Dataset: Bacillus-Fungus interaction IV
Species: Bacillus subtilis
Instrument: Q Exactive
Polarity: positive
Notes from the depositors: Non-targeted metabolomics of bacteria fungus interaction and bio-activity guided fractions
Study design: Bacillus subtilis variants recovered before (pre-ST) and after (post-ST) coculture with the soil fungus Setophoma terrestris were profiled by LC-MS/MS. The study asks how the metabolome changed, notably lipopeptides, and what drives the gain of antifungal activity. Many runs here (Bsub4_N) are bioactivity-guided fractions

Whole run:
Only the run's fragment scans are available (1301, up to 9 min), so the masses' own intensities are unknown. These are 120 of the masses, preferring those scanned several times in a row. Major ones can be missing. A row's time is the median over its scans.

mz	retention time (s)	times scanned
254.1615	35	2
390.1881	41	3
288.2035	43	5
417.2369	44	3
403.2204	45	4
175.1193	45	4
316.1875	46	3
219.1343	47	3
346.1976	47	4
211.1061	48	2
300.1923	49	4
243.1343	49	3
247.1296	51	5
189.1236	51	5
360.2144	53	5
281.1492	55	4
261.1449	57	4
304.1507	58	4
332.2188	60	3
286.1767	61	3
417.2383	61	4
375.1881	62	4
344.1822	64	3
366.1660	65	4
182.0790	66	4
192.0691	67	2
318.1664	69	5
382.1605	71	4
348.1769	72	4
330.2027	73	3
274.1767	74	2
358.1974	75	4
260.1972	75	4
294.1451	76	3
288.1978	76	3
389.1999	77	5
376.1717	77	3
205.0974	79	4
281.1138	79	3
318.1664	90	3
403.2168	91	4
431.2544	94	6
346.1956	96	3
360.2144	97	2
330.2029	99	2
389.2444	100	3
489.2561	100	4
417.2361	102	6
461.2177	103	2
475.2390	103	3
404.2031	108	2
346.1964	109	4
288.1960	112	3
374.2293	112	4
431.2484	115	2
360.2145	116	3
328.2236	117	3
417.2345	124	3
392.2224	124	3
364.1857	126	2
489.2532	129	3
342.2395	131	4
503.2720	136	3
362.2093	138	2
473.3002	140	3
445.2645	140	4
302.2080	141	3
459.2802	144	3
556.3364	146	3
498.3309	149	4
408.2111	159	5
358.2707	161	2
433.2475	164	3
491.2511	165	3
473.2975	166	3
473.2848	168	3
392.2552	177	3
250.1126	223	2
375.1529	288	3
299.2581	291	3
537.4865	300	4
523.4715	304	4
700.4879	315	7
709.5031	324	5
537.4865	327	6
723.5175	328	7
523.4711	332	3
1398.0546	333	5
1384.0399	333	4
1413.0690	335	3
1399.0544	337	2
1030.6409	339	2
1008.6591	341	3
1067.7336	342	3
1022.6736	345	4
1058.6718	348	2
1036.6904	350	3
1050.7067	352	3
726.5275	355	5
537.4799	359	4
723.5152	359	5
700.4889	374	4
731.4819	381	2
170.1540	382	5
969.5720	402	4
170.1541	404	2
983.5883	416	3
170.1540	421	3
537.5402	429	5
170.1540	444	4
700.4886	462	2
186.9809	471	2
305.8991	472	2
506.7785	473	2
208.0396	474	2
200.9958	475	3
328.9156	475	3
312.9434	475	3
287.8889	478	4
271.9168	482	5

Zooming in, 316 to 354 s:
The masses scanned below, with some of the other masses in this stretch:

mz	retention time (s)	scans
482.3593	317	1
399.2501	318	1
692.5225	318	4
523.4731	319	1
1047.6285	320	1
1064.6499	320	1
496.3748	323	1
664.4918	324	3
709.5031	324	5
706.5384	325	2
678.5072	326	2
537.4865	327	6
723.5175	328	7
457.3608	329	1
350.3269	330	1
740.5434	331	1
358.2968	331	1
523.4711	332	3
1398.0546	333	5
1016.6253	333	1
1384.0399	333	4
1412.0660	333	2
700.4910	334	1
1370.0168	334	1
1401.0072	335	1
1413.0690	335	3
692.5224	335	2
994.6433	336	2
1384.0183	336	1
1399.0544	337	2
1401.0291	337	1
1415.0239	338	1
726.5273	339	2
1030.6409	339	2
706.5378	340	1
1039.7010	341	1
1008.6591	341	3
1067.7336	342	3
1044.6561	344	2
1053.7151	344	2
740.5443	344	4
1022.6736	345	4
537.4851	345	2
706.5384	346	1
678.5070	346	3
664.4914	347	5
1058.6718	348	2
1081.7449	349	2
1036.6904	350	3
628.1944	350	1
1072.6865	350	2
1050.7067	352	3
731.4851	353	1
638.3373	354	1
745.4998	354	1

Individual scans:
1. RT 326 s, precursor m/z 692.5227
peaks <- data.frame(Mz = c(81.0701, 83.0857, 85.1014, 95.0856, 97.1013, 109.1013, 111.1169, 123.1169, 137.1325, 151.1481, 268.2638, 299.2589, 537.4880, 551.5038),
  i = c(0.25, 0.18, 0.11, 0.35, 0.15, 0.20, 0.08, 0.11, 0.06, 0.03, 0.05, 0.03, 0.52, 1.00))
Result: Lipid: PE 32:0 (C37H74NO8P, [M+H]+).
Fragment ions: m/z 551.5038 C35H67O4+; m/z 537.4880 C34H65O4+; m/z 268.2638 C17H34NO+; m/z 137.1325 C10H17+; m/z 123.1169 C9H15+; m/z 111.1169 C8H15+; m/z 109.1013 C8H13+; m/z 97.1013 C7H13+; m/z 95.0856 C7H11+; m/z 85.1014 C6H13+; m/z 83.0857 C6H11+; m/z 81.0701 C6H9+

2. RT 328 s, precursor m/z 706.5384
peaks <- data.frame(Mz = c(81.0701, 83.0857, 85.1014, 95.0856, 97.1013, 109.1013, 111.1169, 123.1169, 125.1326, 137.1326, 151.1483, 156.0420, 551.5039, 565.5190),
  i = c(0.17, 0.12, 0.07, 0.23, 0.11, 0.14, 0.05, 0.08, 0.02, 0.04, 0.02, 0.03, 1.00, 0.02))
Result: The ion is C38H77NO8P+. Confidence 1.00. Likely class: Glycerophospholipids.
Fragment ions: m/z 551.5039 C35H67O4+; m/z 137.1326 C10H17+; m/z 123.1169 C9H15+; m/z 111.1169 C8H15+; m/z 109.1013 C8H13+; m/z 97.1013 C7H13+; m/z 95.0856 C7H11+; m/z 85.1014 C6H13+; m/z 83.0857 C6H11+; m/z 81.0701 C6H9+

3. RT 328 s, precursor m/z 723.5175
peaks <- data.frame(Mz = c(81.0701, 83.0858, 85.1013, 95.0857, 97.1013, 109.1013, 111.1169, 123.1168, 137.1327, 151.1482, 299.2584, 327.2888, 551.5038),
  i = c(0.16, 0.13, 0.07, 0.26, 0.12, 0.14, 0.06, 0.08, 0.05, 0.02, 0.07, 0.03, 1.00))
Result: Ion C38H76O10P+, likely [M+H]+ of C38H75O10P; structure open. Confidence 0.98. Likely class: Glycerophospholipids.
Fragment ions: m/z 551.5038 C35H67O4+; m/z 299.2584 C18H35O3+; m/z 137.1327 C10H17+; m/z 123.1168 C9H15+; m/z 111.1169 C8H15+; m/z 109.1013 C8H13+; m/z 97.1013 C7H13+; m/z 95.0857 C7H11+; m/z 85.1013 C6H13+; m/z 83.0858 C6H11+; m/z 81.0701 C6H9+

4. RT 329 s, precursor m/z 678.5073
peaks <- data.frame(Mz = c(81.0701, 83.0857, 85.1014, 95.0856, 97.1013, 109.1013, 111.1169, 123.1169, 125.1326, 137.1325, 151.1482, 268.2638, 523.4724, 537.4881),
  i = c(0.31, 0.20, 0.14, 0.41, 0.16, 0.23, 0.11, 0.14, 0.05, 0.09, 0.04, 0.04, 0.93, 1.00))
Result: PE 31:0, C36H72NO8P, [M+H]+; phosphatidylethanolamine by its class-specific fragments.
Fragment ions: m/z 537.4881 C34H65O4+; m/z 523.4724 C33H63O4+; m/z 268.2638 C17H34NO+; m/z 137.1325 C10H17+; m/z 125.1326 C9H17+; m/z 123.1169 C9H15+; m/z 111.1169 C8H15+; m/z 109.1013 C8H13+; m/z 97.1013 C7H13+; m/z 95.0856 C7H11+; m/z 85.1014 C6H13+; m/z 83.0857 C6H11+; m/z 81.0701 C6H9+

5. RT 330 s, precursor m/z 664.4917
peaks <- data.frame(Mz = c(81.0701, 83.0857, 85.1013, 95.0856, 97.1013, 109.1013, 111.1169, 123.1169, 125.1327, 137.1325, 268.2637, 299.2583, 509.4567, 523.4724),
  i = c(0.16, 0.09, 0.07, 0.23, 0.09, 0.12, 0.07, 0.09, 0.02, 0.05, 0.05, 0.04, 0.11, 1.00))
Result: Lipid: PE 30:0 (C35H70NO8P, [M+H]+). Only the total of carbons and double bonds is known.
Fragment ions: m/z 523.4724 C33H63O4+; m/z 509.4567 C32H61O4+; m/z 268.2637 C17H34NO+; m/z 137.1325 C10H17+; m/z 123.1169 C9H15+; m/z 111.1169 C8H15+; m/z 109.1013 C8H13+; m/z 97.1013 C7H13+; m/z 95.0856 C7H11+; m/z 85.1013 C6H13+; m/z 83.0857 C6H11+; m/z 81.0701 C6H9+

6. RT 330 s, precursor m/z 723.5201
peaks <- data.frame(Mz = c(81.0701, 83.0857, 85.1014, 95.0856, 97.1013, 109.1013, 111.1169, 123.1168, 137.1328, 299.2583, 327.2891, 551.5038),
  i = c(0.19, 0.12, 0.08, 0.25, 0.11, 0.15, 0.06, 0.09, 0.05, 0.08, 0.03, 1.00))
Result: Ion C38H76O10P+, likely [M+H]+ of C38H75O10P; structure open. Confidence 0.98. Likely class: Glycerophospholipids.
Fragment ions: m/z 551.5038 C35H67O4+; m/z 299.2583 C18H35O3+; m/z 137.1328 C10H17+; m/z 123.1168 C9H15+; m/z 111.1169 C8H15+; m/z 109.1013 C8H13+; m/z 97.1013 C7H13+; m/z 95.0856 C7H11+; m/z 85.1014 C6H13+; m/z 83.0857 C6H11+; m/z 81.0701 C6H9+

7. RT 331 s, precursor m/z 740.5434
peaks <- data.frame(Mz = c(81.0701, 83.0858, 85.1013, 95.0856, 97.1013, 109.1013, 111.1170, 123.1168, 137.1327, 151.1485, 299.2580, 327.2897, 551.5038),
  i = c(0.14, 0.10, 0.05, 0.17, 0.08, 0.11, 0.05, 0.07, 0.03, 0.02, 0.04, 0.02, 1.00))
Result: PG 32:0, C38H75O10P, [M+NH4]+; phosphatidylglycerol (or its isomer BMP) by its class-specific fragments.
Fragment ions: m/z 551.5038 C35H67O4+; m/z 299.2580 C18H35O3+; m/z 123.1168 C9H15+; m/z 111.1170 C8H15+; m/z 109.1013 C8H13+; m/z 97.1013 C7H13+; m/z 95.0856 C7H11+; m/z 85.1013 C6H13+; m/z 83.0858 C6H11+; m/z 81.0701 C6H9+

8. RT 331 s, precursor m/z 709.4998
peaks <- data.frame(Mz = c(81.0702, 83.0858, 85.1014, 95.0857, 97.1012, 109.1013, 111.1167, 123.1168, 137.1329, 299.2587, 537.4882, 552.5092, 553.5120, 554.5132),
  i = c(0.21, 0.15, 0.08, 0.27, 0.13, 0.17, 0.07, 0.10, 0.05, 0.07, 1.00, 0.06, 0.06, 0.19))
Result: Ion C37H74O10P+, likely [M+H]+ of C37H73O10P; structure open. Confidence 0.98. Likely class: Glycerophospholipids.
Fragment ions: m/z 537.4882 C34H65O4+; m/z 299.2587 C18H35O3+; m/z 137.1329 C10H17+; m/z 123.1168 C9H15+; m/z 111.1167 C8H15+; m/z 109.1013 C8H13+; m/z 97.1012 C7H13+; m/z 95.0857 C7H11+; m/z 85.1014 C6H13+; m/z 83.0858 C6H11+; m/z 81.0702 C6H9+

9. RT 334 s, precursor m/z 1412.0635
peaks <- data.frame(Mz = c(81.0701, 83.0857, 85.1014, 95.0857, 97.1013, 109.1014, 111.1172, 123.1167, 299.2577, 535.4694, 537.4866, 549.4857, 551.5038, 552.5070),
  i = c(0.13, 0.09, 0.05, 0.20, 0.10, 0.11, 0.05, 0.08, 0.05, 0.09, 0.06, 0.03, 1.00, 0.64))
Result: The ion is C76H153N2O16P2+. Another ion of the same compound would help confirm this. Some main peaks are unassigned, so the spectrum may be mixed.

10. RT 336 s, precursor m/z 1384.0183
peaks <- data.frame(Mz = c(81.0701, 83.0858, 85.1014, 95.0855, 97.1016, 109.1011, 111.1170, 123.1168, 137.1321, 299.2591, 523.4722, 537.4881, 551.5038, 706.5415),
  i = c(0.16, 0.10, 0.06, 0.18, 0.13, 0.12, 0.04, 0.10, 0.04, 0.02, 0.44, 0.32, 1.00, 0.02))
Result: By mass alone: 123.1168 C9H15+, 109.1011 C8H13+, 97.1016 C7H13+, 95.0855 C7H11+, 85.1014 C6H13+, 83.0858 C6H11+, 81.0701 C6H9+.

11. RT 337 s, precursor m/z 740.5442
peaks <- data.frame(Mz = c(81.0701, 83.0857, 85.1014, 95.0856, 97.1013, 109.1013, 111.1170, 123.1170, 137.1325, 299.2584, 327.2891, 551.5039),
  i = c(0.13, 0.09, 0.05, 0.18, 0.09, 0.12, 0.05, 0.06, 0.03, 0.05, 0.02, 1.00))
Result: Fragments are those of a phosphatidylglycerol (or its isomer BMP). Mass fits PG 32:0, C38H75O10P, as [M+NH4]+. Only the total of carbons and double bonds is known.
Fragment ions: m/z 551.5039 C35H67O4+; m/z 299.2584 C18H35O3+; m/z 123.1170 C9H15+; m/z 111.1170 C8H15+; m/z 109.1013 C8H13+; m/z 97.1013 C7H13+; m/z 95.0856 C7H11+; m/z 85.1014 C6H13+; m/z 83.0857 C6H11+; m/z 81.0701 C6H9+

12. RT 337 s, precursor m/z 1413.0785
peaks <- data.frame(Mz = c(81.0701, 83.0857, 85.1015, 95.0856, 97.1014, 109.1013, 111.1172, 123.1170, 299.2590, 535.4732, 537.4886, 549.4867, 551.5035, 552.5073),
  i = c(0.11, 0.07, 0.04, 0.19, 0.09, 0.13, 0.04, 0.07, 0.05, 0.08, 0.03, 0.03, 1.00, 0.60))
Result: By mass alone: 123.1170 C9H15+, 109.1013 C8H13+, 97.1014 C7H13+, 95.0856 C7H11+, 83.0857 C6H11+, 81.0701 C6H9+.

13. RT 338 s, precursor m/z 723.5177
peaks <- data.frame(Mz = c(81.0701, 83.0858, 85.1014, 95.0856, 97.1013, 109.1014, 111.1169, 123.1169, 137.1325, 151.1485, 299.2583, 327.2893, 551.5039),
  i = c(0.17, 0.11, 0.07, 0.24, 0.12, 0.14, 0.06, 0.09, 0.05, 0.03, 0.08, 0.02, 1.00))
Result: Ion C38H76O10P+, likely [M+H]+ of C38H75O10P; structure open. Confidence 0.98. Likely class: Glycerophospholipids.
Fragment ions: m/z 551.5039 C35H67O4+; m/z 299.2583 C18H35O3+; m/z 137.1325 C10H17+; m/z 123.1169 C9H15+; m/z 111.1169 C8H15+; m/z 109.1014 C8H13+; m/z 97.1013 C7H13+; m/z 95.0856 C7H11+; m/z 85.1014 C6H13+; m/z 83.0858 C6H11+; m/z 81.0701 C6H9+

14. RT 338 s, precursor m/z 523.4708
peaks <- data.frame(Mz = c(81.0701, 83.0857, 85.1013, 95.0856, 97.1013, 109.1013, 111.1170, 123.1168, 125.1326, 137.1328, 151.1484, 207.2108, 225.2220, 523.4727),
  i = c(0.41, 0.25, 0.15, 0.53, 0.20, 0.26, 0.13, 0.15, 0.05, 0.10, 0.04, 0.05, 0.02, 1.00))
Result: Tentative composition C33H63O4+. Confidence 0.66.
Fragment ions: m/z 523.4727 C33H63O4+ (precursor); m/z 225.2220 C15H29O+; m/z 207.2108 C15H27+; m/z 151.1484 C11H19+; m/z 137.1328 C10H17+; m/z 125.1326 C9H17+; m/z 123.1168 C9H15+; m/z 111.1170 C8H15+; m/z 109.1013 C8H13+; m/z 97.1013 C7H13+; m/z 95.0856 C7H11+; m/z 85.1013 C6H13+; m/z 83.0857 C6H11+; m/z 81.0701 C6H9+

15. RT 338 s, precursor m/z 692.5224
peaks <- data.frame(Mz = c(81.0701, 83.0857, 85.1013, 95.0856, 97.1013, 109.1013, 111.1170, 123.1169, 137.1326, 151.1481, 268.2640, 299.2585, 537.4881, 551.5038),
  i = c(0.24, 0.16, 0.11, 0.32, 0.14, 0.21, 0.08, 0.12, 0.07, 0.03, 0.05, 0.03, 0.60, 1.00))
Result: phosphatidylethanolamine; PE 32:0; C37H74NO8P; [M+H]+.
Fragment ions: m/z 551.5038 C35H67O4+; m/z 537.4881 C34H65O4+; m/z 268.2640 C17H34NO+; m/z 137.1326 C10H17+; m/z 123.1169 C9H15+; m/z 111.1170 C8H15+; m/z 109.1013 C8H13+; m/z 97.1013 C7H13+; m/z 95.0856 C7H11+; m/z 85.1013 C6H13+; m/z 83.0857 C6H11+; m/z 81.0701 C6H9+

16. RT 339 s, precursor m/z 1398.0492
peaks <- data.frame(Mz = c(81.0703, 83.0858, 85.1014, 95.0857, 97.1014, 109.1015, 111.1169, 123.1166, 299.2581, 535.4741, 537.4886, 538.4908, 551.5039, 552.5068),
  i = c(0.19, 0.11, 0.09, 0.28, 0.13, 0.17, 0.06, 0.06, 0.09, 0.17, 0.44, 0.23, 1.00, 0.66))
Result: The ion is C72H149O24+. Another ion of the same compound would help confirm this. Some main peaks are unassigned, so the spectrum may be mixed.

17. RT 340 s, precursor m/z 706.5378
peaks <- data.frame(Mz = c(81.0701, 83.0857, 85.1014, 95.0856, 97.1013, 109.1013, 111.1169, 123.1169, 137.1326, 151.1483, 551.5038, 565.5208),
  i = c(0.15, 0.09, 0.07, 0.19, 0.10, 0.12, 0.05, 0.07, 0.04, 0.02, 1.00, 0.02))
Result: The ion is C38H77NO8P+. Confidence 1.00. Likely class: Glycerophospholipids.
Fragment ions: m/z 551.5038 C35H67O4+; m/z 123.1169 C9H15+; m/z 111.1169 C8H15+; m/z 109.1013 C8H13+; m/z 97.1013 C7H13+; m/z 95.0856 C7H11+; m/z 85.1014 C6H13+; m/z 83.0857 C6H11+; m/z 81.0701 C6H9+

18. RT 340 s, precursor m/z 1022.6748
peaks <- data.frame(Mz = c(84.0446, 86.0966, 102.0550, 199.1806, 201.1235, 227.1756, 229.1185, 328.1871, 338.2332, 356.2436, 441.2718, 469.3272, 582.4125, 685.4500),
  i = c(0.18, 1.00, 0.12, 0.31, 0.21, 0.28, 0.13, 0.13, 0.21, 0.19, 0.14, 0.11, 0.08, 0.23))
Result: Ion C52H92N7O13+, likely [M+H]+ of C52H91N7O13; structure open. Confidence 1.00. Likely class: Peptidomimetics.
Fragment ions: m/z 227.1756 C12H23N2O2+; m/z 201.1235 C9H17N2O3+; m/z 199.1806 C11H23N2O+; m/z 102.0550 C4H8NO2+; m/z 86.0966 C5H12N+; m/z 84.0446 C4H6NO+

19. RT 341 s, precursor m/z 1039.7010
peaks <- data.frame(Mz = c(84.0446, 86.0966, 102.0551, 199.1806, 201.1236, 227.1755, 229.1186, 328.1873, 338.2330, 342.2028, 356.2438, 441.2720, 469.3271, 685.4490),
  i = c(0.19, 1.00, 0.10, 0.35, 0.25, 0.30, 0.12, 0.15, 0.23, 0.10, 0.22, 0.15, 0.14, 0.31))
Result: Elutes with scan 18, and the two masses fit one molecule, C52H91N7O13, as [M+H]+ there and [M+NH4]+ here. Surfactin B, CC(C)CCCCCCCCC1CC(=O)NC(CCC(=O)O)C(=O)NC(CC(C)C)C(=O)NC(CC(C)C)C(=O)NC(C(C)C)C(=O)NC(CC(=O)O)C(=O)NC(CC(C)C)C(=O)NC(CC(C)C)C(=O)O1 or a close isomer (C52H91N7O13, [M+NH4]+). Confidence 0.97. Likely class: Peptidomimetics.
Fragment ions: m/z 227.1755 C12H23N2O2+; m/z 201.1236 C9H17N2O3+; m/z 199.1806 C11H23N2O+; m/z 102.0551 C4H8NO2+; m/z 86.0966 C5H12N+; m/z 84.0446 C4H6NO+
Possible structures for C52H91N7O13 [M+NH4]+ (probability): 0.17 Surfactin B, CC(C)CCCCCCCCC1CC(=O)NC(CCC(=O)O)C(=O)NC(CC(C)C)C(=O)NC(CC(C)C)C(=O)NC(C(C)C)C(=O)NC(CC(=O)O)C(=O)NC(CC(C)C)C(=O)NC(CC(C)C)C(=O)O1; 0.09 Surfactin, CCCCCCCCCCCC1CC(=O)NC(CCC(=O)O)C(=O)NC(CC(C)C)C(=O)NC(CC(C)C)C(=O)NC(C(C)C)C(=O)NC(CC(=O)O)C(=O)NC(CC(C)C)C(=O)NC(CC(C)C)C(=O)O1; 0.06 CCC(C)C1NC(=O)C(CC(C)C)NC(=O)C(CC(=O)O)NC(=O)C(C(C)C)NC(=O)C(CC(C)C)NC(=O)C(CC(C)C)NC(=O)C(CCC(=O)O)NC(=O)CC(CCCCCCCCC(C)C)OC1=O; 0.04 CCC(C)CCCCCCCC1CC(=O)NC(CCC(=O)O)C(=O)NC(CC(C)C)C(=O)NC(CC(C)C)C(=O)NC(C(C)C)C(=O)NC(CC(=O)O)C(=O)NC(CC(C)C)C(=O)NC(CC(C)C)C(=O)O1; 0.64 none of these

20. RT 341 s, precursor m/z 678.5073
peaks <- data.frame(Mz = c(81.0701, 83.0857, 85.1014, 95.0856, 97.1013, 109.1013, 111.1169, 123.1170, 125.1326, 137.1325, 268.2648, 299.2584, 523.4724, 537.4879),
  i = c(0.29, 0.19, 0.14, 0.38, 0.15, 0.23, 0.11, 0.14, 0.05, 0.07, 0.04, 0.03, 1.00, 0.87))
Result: Level 3: PE 31:0 | C36H72NO8P | [M+H]+.
Fragment ions: m/z 537.4879 C34H65O4+; m/z 523.4724 C33H63O4+; m/z 137.1325 C10H17+; m/z 125.1326 C9H17+; m/z 123.1170 C9H15+; m/z 111.1169 C8H15+; m/z 109.1013 C8H13+; m/z 97.1013 C7H13+; m/z 95.0856 C7H11+; m/z 85.1014 C6H13+; m/z 83.0857 C6H11+; m/z 81.0701 C6H9+

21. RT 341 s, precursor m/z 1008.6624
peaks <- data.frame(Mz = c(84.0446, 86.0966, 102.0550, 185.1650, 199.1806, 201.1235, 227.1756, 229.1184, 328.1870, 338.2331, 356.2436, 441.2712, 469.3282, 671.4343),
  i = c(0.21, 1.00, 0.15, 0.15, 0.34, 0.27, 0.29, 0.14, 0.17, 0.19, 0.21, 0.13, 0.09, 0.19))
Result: Ion C51H90N7O13+, likely [M+H]+ of C51H89N7O13; structure open. Confidence 0.99. Likely class: Peptidomimetics.
Fragment ions: m/z 229.1184 C10H17N2O4+; m/z 227.1756 C12H23N2O2+; m/z 201.1235 C9H17N2O3+; m/z 199.1806 C11H23N2O+; m/z 185.1650 C10H21N2O+; m/z 102.0550 C4H8NO2+; m/z 86.0966 C5H12N+; m/z 84.0446 C4H6NO+
Possible structures for C51H89N7O13 [M+H]+ (probability): 0.27 CC(C)CCCCCCCCC1CC(=O)NC(CCC(=O)O)C(=O)NC(CC(C)C)C(=O)NC(CC(C)C)C(=O)NC(C(C)C)C(=O)NC(CC(=O)O)C(=O)NC(CC(C)C)C(=O)NC(C(C)C)C(=O)O1; 0.05 CCCCCCCCCCCC1CC(=O)NC(CCC(=O)O)C(=O)NC(CC(C)C)C(=O)NC(CC(C)C)C(=O)NC(C(C)C)C(=O)NC(CC(=O)O)C(=O)NC(CC(C)C)C(=O)NC(C(C)C)C(=O)O1 (in silico); 0.04 CCC(C)CCCCCCCC1CC(=O)NC(CCC(=O)O)C(=O)NC(CC(C)C)C(=O)NC(CC(C)C)C(=O)NC(C(C)C)C(=O)NC(CC(=O)O)C(=O)NC(CC(C)C)C(=O)NC(C(C)C)C(=O)O1; 0.64 none of these

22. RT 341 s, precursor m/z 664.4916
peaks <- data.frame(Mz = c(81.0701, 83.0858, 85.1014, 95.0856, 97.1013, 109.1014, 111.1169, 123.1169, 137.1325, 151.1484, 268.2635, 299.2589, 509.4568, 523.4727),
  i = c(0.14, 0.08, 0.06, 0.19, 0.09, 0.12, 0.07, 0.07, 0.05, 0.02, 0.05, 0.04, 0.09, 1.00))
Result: [M+H]+ of PE 30:0, C35H70NO8P (rule-based lipid annotation).
Fragment ions: m/z 523.4727 C33H63O4+; m/z 509.4568 C32H61O4+; m/z 299.2589 C18H35O3+; m/z 268.2635 C17H34NO+; m/z 137.1325 C10H17+; m/z 123.1169 C9H15+; m/z 111.1169 C8H15+; m/z 109.1014 C8H13+; m/z 97.1013 C7H13+; m/z 95.0856 C7H11+; m/z 85.1014 C6H13+; m/z 83.0858 C6H11+; m/z 81.0701 C6H9+

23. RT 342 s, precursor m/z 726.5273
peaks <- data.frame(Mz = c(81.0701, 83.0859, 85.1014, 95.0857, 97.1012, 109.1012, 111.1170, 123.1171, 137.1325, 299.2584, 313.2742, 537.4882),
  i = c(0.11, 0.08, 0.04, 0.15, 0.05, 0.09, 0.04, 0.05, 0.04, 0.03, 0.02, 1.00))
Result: PG 31:0, C37H73O10P, [M+NH4]+; phosphatidylglycerol (or its isomer BMP) by its class-specific fragments.
Fragment ions: m/z 537.4882 C34H65O4+; m/z 123.1171 C9H15+; m/z 109.1012 C8H13+; m/z 97.1012 C7H13+; m/z 95.0857 C7H11+; m/z 85.1014 C6H13+; m/z 83.0859 C6H11+; m/z 81.0701 C6H9+

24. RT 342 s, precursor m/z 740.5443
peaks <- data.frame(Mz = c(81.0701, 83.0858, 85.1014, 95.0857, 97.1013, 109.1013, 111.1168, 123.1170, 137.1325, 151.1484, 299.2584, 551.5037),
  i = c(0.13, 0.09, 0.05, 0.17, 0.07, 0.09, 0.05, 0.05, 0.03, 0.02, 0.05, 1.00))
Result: PG 32:0, C38H75O10P, [M+NH4]+; phosphatidylglycerol (or its isomer BMP) by its class-specific fragments.
Fragment ions: m/z 551.5037 C35H67O4+; m/z 299.2584 C18H35O3+; m/z 123.1170 C9H15+; m/z 111.1168 C8H15+; m/z 109.1013 C8H13+; m/z 97.1013 C7H13+; m/z 95.0857 C7H11+; m/z 85.1014 C6H13+; m/z 83.0858 C6H11+; m/z 81.0701 C6H9+

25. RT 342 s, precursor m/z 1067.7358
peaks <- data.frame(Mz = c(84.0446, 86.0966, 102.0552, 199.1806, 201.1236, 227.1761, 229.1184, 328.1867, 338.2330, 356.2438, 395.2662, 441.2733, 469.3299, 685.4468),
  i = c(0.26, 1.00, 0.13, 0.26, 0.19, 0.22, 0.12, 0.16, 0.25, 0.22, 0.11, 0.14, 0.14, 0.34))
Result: Surfactin D, CC(C)CCCCCCCCCCC1CC(=O)NC(CCC(=O)O)C(=O)NC(CC(C)C)C(=O)NC(CC(C)C)C(=O)NC(C(C)C)C(=O)NC(CC(=O)O)C(=O)NC(CC(C)C)C(=O)NC(CC(C)C)C(=O)O1 or a close isomer (C54H95N7O13, [M+NH4]+). Confidence 0.95. Likely class: Peptidomimetics.
Fragment ions: m/z 229.1184 C10H17N2O4+; m/z 227.1761 C12H23N2O2+; m/z 201.1236 C9H17N2O3+; m/z 199.1806 C11H23N2O+; m/z 102.0552 C4H8NO2+; m/z 86.0966 C5H12N+; m/z 84.0446 C4H6NO+

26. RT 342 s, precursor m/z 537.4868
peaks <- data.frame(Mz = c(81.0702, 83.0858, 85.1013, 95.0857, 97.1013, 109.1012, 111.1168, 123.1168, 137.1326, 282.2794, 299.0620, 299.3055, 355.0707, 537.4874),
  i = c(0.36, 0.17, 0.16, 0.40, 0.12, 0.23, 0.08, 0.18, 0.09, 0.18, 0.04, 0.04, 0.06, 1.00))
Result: By mass alone: 137.1326 C10H17+, 123.1168 C9H15+, 111.1168 C8H15+, 109.1012 C8H13+, 97.1013 C7H13+, 95.0857 C7H11+, 85.1013 C6H13+, 83.0858 C6H11+, 81.0702 C6H9+.

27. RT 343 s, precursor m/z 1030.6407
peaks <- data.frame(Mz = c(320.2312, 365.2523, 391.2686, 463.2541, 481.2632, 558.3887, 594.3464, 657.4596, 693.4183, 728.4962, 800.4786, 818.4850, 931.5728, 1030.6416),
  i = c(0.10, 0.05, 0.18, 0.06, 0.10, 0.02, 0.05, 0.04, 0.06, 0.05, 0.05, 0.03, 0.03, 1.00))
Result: Comes out with scan 21, and together they fit one molecule, C51H89N7O13, as [M+H]+ there and [M+Na]+ here. So this ion is probably C51H89N7NaO13+.

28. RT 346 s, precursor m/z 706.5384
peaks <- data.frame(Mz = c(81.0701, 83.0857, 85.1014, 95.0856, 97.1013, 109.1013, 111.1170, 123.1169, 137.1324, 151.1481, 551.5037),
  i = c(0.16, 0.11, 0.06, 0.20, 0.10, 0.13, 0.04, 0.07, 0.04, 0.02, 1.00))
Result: The ion is C38H77NO8P+. Confidence 1.00. Likely class: Glycerophospholipids.
Fragment ions: m/z 551.5037 C35H67O4+; m/z 123.1169 C9H15+; m/z 111.1170 C8H15+; m/z 109.1013 C8H13+; m/z 97.1013 C7H13+; m/z 95.0856 C7H11+; m/z 85.1014 C6H13+; m/z 83.0857 C6H11+; m/z 81.0701 C6H9+

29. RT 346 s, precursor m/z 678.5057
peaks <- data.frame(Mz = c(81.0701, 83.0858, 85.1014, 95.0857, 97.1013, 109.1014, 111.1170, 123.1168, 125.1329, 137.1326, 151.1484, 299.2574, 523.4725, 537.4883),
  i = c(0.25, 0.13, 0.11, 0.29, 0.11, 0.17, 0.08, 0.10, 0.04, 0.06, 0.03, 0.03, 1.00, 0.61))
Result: [M+H]+ of PE 31:0, C36H72NO8P (rule-based lipid annotation).
Fragment ions: m/z 537.4883 C34H65O4+; m/z 523.4725 C33H63O4+; m/z 137.1326 C10H17+; m/z 123.1168 C9H15+; m/z 111.1170 C8H15+; m/z 109.1014 C8H13+; m/z 97.1013 C7H13+; m/z 95.0857 C7H11+; m/z 85.1014 C6H13+; m/z 83.0858 C6H11+; m/z 81.0701 C6H9+

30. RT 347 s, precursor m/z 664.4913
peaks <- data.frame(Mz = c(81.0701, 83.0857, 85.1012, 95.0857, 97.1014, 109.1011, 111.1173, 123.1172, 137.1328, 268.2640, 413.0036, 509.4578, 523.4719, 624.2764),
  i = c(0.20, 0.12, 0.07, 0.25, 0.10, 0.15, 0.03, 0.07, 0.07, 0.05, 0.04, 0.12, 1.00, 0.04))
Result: Level 3: PE 30:0 | C35H70NO8P | [M+H]+.
Fragment ions: m/z 523.4719 C33H63O4+; m/z 509.4578 C32H61O4+; m/z 268.2640 C17H34NO+; m/z 137.1328 C10H17+; m/z 123.1172 C9H15+; m/z 109.1011 C8H13+; m/z 97.1014 C7H13+; m/z 95.0857 C7H11+; m/z 85.1012 C6H13+; m/z 83.0857 C6H11+; m/z 81.0701 C6H9+

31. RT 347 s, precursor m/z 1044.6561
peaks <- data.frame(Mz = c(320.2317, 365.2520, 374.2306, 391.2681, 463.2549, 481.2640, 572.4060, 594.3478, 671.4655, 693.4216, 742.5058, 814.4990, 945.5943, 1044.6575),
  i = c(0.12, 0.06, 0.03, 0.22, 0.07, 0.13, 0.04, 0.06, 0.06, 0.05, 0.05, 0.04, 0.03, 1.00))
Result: Elutes with scan 19, and the two masses fit one molecule, C52H91N7O13, as [M+NH4]+ there and [M+Na]+ here. So this ion is probably C52H91N7NaO13+.
Fragment ions: m/z 1044.6575 C52H91N7NaO13+ (precursor); m/z 320.2317 C16H31N3NaO2+

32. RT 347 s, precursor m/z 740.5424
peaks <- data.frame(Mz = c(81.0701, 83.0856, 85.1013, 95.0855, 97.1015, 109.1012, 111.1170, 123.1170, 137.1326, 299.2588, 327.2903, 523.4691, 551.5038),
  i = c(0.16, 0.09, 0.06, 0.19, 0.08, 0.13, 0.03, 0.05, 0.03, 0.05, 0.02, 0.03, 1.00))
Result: [M+NH4]+ of PG 32:0, C38H75O10P (rule-based lipid annotation).
Fragment ions: m/z 551.5038 C35H67O4+; m/z 299.2588 C18H35O3+; m/z 123.1170 C9H15+; m/z 109.1012 C8H13+; m/z 97.1015 C7H13+; m/z 95.0855 C7H11+; m/z 85.1013 C6H13+; m/z 83.0856 C6H11+; m/z 81.0701 C6H9+

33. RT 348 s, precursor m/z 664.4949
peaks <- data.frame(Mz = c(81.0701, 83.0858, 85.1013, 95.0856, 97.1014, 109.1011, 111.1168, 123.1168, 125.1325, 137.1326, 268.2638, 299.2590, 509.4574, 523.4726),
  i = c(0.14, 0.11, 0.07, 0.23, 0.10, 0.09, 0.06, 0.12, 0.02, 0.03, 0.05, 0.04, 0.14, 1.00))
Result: Lipid: PE 30:0 (C35H70NO8P, [M+H]+).
Fragment ions: m/z 523.4726 C33H63O4+; m/z 509.4574 C32H61O4+; m/z 299.2590 C18H35O3+; m/z 268.2638 C17H34NO+; m/z 123.1168 C9H15+; m/z 111.1168 C8H15+; m/z 109.1011 C8H13+; m/z 97.1014 C7H13+; m/z 95.0856 C7H11+; m/z 85.1013 C6H13+; m/z 83.0858 C6H11+; m/z 81.0701 C6H9+

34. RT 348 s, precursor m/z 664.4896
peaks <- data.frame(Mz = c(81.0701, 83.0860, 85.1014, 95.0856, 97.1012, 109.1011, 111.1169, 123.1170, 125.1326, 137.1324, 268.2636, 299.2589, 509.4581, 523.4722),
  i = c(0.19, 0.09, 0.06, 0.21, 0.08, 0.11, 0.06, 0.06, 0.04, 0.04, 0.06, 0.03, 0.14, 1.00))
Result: Level 3: PE 30:0 | C35H70NO8P | [M+H]+. Only the total of carbons and double bonds is known.
Fragment ions: m/z 523.4722 C33H63O4+; m/z 509.4581 C32H61O4+; m/z 268.2636 C17H34NO+; m/z 125.1326 C9H17+; m/z 123.1170 C9H15+; m/z 111.1169 C8H15+; m/z 109.1011 C8H13+; m/z 97.1012 C7H13+; m/z 95.0856 C7H11+; m/z 85.1014 C6H13+; m/z 83.0860 C6H11+; m/z 81.0701 C6H9+

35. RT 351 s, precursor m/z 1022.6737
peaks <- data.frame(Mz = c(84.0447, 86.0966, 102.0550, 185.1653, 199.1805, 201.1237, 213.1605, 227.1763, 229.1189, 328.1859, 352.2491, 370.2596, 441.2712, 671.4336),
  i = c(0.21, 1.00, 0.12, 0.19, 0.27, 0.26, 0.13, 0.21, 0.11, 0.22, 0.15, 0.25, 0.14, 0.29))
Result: Appears at about the same time as scan 19, and together they fit one molecule, C52H91N7O13, as [M+NH4]+ there and [M+H]+ here. Tentative: Surfactin B (C52H91N7O13, [M+H]+), O=C1NC(CC(C)C)C(=O)OC(CCCCCCCCC(C)C)CC(=O)NC(CCC(=O)O)C(=O)NC(CC(C)C)C(=O)NC(CC(C)C)C(=O)NC(C(C)C)C(=O)NC(CC(=O)O)C(=O)NC1CC(C)C, or a close isomer. The spectrum does not place double bonds or branches. Compound class: Organic acids and derivatives > Peptidomimetics.
Fragment ions: m/z 227.1763 C12H23N2O2+; m/z 213.1605 C11H21N2O2+; m/z 201.1237 C9H17N2O3+; m/z 199.1805 C11H23N2O+; m/z 185.1653 C10H21N2O+; m/z 102.0550 C4H8NO2+; m/z 86.0966 C5H12N+; m/z 84.0447 C4H6NO+

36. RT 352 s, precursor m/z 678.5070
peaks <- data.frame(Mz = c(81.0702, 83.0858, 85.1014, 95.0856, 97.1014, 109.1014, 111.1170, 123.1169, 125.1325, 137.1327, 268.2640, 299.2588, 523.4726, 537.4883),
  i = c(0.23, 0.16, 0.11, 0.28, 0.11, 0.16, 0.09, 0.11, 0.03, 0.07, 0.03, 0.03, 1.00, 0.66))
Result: [M+H]+ of PE 31:0, C36H72NO8P (rule-based lipid annotation). Sum composition; the individual chains are not resolved.
Fragment ions: m/z 537.4883 C34H65O4+; m/z 523.4726 C33H63O4+; m/z 137.1327 C10H17+; m/z 123.1169 C9H15+; m/z 111.1170 C8H15+; m/z 109.1014 C8H13+; m/z 97.1014 C7H13+; m/z 95.0856 C7H11+; m/z 85.1014 C6H13+; m/z 83.0858 C6H11+; m/z 81.0702 C6H9+

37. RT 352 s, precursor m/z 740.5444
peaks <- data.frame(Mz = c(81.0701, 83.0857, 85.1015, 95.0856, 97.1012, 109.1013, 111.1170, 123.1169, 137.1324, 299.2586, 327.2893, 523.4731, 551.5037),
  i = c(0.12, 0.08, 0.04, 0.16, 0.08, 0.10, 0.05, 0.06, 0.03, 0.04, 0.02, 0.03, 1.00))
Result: PG 32:0, C38H75O10P, [M+NH4]+; phosphatidylglycerol (or its isomer BMP) by its class-specific fragments.
Fragment ions: m/z 551.5037 C35H67O4+; m/z 123.1169 C9H15+; m/z 111.1170 C8H15+; m/z 109.1013 C8H13+; m/z 97.1012 C7H13+; m/z 95.0856 C7H11+; m/z 85.1015 C6H13+; m/z 83.0857 C6H11+; m/z 81.0701 C6H9+

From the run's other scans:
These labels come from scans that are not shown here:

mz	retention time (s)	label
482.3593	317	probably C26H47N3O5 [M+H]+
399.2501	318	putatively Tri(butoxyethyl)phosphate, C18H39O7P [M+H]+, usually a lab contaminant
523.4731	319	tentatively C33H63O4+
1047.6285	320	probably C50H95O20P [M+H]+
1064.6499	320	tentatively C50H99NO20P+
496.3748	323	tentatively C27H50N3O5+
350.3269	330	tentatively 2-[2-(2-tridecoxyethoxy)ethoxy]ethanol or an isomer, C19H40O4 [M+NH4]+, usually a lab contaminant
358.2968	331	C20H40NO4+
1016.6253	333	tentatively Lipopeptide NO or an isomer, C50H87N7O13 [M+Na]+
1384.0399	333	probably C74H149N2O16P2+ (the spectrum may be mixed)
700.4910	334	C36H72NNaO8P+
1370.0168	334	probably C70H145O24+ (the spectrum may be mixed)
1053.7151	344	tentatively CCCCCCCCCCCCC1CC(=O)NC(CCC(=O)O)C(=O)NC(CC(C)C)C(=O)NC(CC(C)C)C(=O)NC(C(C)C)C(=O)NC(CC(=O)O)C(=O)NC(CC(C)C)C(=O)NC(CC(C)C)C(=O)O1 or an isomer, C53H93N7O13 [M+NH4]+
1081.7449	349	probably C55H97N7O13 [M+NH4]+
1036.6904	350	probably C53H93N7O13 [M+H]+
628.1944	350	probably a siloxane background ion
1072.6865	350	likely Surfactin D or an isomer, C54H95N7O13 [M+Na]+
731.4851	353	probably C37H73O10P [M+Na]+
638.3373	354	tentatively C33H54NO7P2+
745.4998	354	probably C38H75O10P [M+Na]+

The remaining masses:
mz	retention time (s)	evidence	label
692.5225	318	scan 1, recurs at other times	PE 32:0, C37H74NO8P [M+H]+ (perhaps background, or a peak's tail)
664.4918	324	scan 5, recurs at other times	PE 30:0, C35H70NO8P [M+H]+ (perhaps background, or a peak's tail)
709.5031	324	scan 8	probably C37H73O10P [M+H]+
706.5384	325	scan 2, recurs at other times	C38H77NO8P+ (perhaps background, or a peak's tail)
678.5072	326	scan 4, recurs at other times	PE 31:0, C36H72NO8P [M+H]+ (perhaps background, or a peak's tail)
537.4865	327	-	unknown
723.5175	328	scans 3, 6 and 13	probably C38H75O10P [M+H]+
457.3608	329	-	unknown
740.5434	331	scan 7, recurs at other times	PG 32:0 or its isomer BMP, C38H75O10P [M+NH4]+ (perhaps background, or a peak's tail)
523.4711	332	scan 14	tentatively C33H63O4+
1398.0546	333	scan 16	probably C72H149O24+ (the spectrum may be mixed)
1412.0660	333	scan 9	probably C76H153N2O16P2+ (the spectrum may be mixed)
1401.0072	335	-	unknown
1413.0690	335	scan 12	unknown
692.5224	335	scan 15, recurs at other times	PE 32:0, C37H74NO8P [M+H]+ (perhaps background, or a peak's tail)
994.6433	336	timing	probably [M+H]+ of the molecule that gives 1016.6253 (tentatively Lipopeptide NO or an isomer)
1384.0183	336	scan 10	unknown
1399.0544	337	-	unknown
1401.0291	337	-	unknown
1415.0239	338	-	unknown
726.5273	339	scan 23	PG 31:0 or its isomer BMP, C37H73O10P [M+NH4]+
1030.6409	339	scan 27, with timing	probably [M+Na]+ of the molecule that gives 1008.6591 (C51H89N7O13)
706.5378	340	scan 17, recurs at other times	C38H77NO8P+ (perhaps background, or a peak's tail)
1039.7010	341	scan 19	Surfactin B or an isomer, C52H91N7O13 [M+NH4]+
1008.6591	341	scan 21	probably C51H89N7O13 [M+H]+
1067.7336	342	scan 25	Surfactin D or an isomer, C54H95N7O13 [M+NH4]+
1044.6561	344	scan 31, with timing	probably [M+Na]+ of the molecule that gives 1039.7010 (Surfactin B or an isomer)
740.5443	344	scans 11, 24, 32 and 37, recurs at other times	PG 32:0 or its isomer BMP, C38H75O10P [M+NH4]+ (perhaps background, or a peak's tail)
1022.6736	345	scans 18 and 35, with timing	probably [M+H]+ of the molecule that gives 1039.7010 (Surfactin B or an isomer)
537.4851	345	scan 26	unknown
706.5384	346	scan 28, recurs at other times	C38H77NO8P+ (perhaps background, or a peak's tail)
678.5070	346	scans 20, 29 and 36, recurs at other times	PE 31:0, C36H72NO8P [M+H]+ (perhaps background, or a peak's tail)
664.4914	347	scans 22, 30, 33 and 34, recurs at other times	PE 30:0, C35H70NO8P [M+H]+ (perhaps background, or a peak's tail)
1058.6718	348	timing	probably [M+Na]+ of the molecule that gives 1053.7151 (C53H93N7O13)
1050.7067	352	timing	probably [M+H]+ of the molecule that gives 1072.6865 (likely Surfactin D or an isomer)

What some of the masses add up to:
- At 333 s, 2 masses probably come from one molecule, tentatively Lipopeptide NO or an isomer (C50H87N7O13): 1016.6253 [M+Na]+ and 994.6433 [M+H]+.
- At 341 s, 3 masses probably come from one molecule, Surfactin B or an isomer (C52H91N7O13): 1039.7010 [M+NH4]+, 1022.6736 [M+H]+ and 1044.6561 [M+Na]+.
- At 341 s, 2 masses probably come from one molecule, C51H89N7O13: 1008.6591 [M+H]+ and 1030.6409 [M+Na]+.
- At 344 s, 2 masses probably come from one molecule, tentatively CCCCCCCCCCCCC1CC(=O)NC(CCC(=O)O)C(=O)NC(CC(C)C)C(=O)NC(CC(C)C)C(=O)NC(C(C)C)C(=O)NC(CC(=O)O)C(=O)NC(CC(C)C)C(=O)NC(CC(C)C)C(=O)O1 or an isomer (C53H93N7O13): 1053.7151 [M+NH4]+ and 1058.6718 [M+Na]+.
- At 350 s, 2 masses probably come from one molecule, likely Surfactin D or an isomer (C54H95N7O13): 1072.6865 [M+Na]+ and 1050.7067 [M+H]+.